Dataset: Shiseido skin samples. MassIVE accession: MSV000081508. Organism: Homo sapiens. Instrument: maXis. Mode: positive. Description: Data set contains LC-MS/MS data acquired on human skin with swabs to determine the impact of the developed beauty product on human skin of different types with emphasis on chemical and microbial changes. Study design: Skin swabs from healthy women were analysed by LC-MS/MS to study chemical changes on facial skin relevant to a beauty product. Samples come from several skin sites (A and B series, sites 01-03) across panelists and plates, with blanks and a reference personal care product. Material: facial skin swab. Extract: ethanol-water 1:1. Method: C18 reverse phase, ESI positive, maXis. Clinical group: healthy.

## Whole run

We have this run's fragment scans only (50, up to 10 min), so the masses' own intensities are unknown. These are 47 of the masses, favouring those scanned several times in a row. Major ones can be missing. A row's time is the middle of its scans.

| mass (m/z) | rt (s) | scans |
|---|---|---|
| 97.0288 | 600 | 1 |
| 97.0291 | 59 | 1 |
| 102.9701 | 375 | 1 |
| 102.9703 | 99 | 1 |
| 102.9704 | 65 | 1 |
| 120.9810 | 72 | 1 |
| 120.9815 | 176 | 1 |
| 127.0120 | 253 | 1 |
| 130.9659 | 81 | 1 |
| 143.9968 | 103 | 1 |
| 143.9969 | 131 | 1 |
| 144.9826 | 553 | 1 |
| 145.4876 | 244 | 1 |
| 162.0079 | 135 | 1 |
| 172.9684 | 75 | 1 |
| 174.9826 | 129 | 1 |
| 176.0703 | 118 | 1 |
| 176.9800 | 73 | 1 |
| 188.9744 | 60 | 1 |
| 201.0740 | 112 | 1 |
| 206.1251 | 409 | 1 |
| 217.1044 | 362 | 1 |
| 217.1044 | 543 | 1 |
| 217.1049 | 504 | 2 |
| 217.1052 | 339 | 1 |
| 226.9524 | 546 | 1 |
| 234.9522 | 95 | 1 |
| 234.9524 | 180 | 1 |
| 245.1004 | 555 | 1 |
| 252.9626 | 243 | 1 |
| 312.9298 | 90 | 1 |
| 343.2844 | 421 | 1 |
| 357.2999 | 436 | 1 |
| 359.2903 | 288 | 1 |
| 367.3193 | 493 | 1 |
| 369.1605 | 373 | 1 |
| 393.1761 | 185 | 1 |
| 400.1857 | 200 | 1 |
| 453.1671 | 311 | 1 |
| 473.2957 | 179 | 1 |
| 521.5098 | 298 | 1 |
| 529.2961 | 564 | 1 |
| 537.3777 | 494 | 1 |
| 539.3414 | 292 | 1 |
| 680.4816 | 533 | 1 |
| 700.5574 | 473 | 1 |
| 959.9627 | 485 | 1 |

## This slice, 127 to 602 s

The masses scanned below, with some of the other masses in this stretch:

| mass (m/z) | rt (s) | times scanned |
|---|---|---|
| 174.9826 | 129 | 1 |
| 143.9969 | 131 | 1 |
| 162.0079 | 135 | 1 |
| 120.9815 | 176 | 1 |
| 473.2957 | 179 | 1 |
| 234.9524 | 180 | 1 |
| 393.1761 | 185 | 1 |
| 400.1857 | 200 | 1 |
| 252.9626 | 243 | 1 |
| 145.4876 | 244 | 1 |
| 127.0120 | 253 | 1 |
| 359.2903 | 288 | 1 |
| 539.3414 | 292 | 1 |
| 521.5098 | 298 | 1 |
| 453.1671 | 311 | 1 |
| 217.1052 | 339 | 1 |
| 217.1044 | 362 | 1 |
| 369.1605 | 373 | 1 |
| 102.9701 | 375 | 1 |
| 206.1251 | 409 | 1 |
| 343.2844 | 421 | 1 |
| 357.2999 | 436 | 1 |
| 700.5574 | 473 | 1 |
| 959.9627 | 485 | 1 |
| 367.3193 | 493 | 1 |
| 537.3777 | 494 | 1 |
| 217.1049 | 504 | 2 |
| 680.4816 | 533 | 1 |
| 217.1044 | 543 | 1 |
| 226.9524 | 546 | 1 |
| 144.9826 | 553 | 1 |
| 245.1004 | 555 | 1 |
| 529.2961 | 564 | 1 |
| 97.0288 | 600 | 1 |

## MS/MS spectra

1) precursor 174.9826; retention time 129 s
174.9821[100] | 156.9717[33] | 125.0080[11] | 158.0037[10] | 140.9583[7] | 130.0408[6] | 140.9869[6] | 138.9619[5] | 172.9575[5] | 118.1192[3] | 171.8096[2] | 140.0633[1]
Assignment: Likely inorganic or metal-containing ion. A better scan would help confirm this.

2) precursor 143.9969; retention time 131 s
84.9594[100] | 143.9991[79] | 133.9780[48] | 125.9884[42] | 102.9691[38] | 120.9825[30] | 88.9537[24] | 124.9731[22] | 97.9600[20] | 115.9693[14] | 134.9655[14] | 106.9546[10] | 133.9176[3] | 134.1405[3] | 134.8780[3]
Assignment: Likely inorganic or metal-containing ion.

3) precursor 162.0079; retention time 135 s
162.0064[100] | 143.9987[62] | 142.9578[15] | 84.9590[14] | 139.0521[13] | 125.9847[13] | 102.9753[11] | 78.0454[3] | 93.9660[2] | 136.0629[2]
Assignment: Likely inorganic or metal-containing ion. A better scan would help confirm this.

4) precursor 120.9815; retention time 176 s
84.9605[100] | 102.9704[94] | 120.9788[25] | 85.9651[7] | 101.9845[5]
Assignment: Losses from the precursor: H2O to 102.9704, 2 H2O to 84.9605.

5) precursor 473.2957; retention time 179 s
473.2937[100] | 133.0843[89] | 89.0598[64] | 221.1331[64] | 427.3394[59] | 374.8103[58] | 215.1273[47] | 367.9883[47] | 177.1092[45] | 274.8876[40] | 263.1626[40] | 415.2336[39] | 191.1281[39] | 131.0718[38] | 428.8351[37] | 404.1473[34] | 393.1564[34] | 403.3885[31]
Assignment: Ion C21H45O11+, likely [M+H]+ of C21H44O11; structure open. Some main peaks are unassigned, so the spectrum may be mixed.

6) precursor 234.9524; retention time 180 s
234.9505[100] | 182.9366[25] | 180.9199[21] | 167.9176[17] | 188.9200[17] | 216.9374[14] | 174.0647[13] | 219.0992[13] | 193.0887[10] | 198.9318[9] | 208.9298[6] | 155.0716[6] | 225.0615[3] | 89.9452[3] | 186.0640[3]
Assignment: Losses from the precursor: 2 H2O to 198.9318, 3 H2O to 180.9199.

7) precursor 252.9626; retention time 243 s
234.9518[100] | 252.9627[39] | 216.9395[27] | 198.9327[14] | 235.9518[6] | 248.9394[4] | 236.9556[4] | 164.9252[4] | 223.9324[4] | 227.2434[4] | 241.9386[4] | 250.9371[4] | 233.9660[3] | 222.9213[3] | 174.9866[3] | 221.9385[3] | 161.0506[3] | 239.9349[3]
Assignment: Likely inorganic or metal-containing ion.

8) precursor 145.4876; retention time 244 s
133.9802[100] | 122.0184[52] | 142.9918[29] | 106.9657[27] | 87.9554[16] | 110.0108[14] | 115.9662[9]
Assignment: Likely inorganic or metal-containing ion. A better scan would help confirm this.

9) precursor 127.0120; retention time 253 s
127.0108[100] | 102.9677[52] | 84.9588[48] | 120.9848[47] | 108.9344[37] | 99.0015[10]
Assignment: Likely inorganic or metal-containing ion. A better scan would help confirm this.

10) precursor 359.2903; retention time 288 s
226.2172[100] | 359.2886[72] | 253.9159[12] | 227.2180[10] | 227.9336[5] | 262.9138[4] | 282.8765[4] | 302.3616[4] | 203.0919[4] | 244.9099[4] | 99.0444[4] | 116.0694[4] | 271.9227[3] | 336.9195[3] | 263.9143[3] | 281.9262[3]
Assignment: Ion formula probably C19H39N2O4+.
Peaks: m/z 359.2886 C19H39N2O4+ (precursor); m/z 226.2172 C14H28NO+
Chance of each structure for C19H38N2O4 [M+H]+: CCCCCCCCCCCC(=O)NCCN(CCO)CCC(=O)O 40%; none of these 60%

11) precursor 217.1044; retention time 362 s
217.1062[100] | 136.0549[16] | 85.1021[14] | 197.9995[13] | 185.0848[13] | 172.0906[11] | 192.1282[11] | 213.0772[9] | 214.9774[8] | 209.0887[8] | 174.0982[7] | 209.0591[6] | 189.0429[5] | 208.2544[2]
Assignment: Losses from the precursor: HNCO to 174.0982.

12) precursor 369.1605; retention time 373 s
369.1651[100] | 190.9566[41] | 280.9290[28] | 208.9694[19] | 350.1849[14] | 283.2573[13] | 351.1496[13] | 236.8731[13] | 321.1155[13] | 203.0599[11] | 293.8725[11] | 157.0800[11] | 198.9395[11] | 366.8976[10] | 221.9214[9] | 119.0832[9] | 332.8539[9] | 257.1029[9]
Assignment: Losses from the precursor: H2O to 351.1496.

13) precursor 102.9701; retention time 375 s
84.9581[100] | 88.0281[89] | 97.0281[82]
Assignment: Likely inorganic or metal-containing ion. A better scan would help confirm this.

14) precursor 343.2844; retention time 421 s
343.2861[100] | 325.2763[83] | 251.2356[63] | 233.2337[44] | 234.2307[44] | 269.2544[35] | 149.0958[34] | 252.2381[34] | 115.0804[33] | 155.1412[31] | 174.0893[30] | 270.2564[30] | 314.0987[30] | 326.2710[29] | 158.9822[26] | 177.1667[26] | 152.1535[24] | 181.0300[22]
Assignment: Ion formula probably C20H39O4+. Some main peaks are unassigned, so the spectrum may be mixed.

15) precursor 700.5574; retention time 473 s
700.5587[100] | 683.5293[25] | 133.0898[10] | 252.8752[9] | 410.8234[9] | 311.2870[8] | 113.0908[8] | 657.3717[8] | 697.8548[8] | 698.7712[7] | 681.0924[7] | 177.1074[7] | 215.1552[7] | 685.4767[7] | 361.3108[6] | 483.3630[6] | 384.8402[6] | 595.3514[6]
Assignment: Ion formula probably C36H78NO11+. A better scan would help confirm this.

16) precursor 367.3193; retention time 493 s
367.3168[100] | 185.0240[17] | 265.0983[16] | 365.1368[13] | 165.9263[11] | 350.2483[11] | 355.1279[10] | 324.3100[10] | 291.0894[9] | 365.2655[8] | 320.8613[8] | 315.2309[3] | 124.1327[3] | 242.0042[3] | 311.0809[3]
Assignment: Ion formula probably C21H44NaO3+. This ion alone may not settle the call.

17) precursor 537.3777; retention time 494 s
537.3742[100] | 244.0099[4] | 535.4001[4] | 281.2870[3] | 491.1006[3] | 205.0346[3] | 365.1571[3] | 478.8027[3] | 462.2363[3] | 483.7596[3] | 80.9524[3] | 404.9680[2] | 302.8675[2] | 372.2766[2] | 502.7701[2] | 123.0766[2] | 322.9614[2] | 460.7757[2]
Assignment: Ion formula probably C29H54NaO7+. This ion alone may not settle the call.

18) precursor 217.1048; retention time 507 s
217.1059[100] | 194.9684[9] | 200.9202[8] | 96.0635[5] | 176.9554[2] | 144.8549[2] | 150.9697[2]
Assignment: Likely inorganic or metal-containing ion. A better scan would help confirm this.

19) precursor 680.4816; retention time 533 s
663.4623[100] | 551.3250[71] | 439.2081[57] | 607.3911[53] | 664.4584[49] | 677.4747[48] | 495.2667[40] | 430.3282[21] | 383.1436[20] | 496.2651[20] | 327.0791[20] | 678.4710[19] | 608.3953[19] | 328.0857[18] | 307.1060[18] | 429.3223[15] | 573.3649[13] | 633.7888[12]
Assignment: Ion formula probably C42H67NO4P+. This ion alone may not settle the call.
Peaks: m/z 663.4623 C42H64O4P+ (NH3 lost); m/z 607.3911 C38H56O4P+ (C4H11N lost); m/z 551.3250 C34H48O4P+; m/z 496.2651 C29H39NO4P+; m/z 495.2667 C30H40O4P+; m/z 439.2081 C26H32O4P+; m/z 383.1436 C22H24O4P+

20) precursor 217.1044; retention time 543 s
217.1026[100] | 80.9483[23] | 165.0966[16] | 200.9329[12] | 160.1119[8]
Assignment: Likely inorganic or metal-containing ion. A better scan would help confirm this.

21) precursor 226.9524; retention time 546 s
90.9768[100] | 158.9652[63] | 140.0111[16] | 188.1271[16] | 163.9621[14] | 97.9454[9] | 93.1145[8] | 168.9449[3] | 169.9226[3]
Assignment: Likely salt cluster ion.

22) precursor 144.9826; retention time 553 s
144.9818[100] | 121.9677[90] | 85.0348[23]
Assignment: The ion is C5H2N2NaS+. A better scan would help confirm this.

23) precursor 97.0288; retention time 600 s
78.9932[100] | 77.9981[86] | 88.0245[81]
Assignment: Ion formula probably C5H5O2+. A better scan would help confirm this.

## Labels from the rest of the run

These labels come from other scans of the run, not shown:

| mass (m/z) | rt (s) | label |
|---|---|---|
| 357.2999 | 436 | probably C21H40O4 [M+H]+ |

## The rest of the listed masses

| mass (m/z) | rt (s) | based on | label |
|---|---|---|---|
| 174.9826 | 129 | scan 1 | probably an inorganic or metal-containing ion |
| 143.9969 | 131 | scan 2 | probably an inorganic or metal-containing ion |
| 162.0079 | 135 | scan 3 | probably an inorganic or metal-containing ion |
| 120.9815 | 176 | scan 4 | unassigned |
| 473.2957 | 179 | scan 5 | probably C21H44O11 [M+H]+ (the spectrum may be mixed) |
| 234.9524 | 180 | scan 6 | unassigned |
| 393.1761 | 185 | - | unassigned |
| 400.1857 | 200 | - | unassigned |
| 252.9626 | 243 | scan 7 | probably an inorganic or metal-containing ion |
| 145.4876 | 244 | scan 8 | probably an inorganic or metal-containing ion |
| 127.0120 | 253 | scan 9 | probably an inorganic or metal-containing ion |
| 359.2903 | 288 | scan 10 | tentatively C19H39N2O4+ |
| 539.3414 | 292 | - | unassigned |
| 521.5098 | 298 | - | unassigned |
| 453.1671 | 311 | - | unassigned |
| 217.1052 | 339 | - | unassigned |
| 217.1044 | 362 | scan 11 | unassigned |
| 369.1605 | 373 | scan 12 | unassigned |
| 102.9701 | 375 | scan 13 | probably an inorganic or metal-containing ion |
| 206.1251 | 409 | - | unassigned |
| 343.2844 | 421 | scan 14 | tentatively C20H39O4+ (the spectrum may be mixed) |
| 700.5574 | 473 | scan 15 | tentatively C36H78NO11+ |
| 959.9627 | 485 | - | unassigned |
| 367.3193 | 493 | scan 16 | tentatively C21H44NaO3+ |
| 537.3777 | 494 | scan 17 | tentatively C29H54NaO7+ |
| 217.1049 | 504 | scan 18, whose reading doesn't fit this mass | unassigned |
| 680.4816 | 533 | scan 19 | tentatively C42H67NO4P+ |
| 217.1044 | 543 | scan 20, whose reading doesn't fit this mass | unassigned |
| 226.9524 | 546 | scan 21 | probably a salt cluster ion |
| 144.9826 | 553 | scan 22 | probably C5H2N2NaS+ |
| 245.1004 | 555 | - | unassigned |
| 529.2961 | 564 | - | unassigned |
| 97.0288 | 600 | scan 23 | tentatively C5H5O2+ |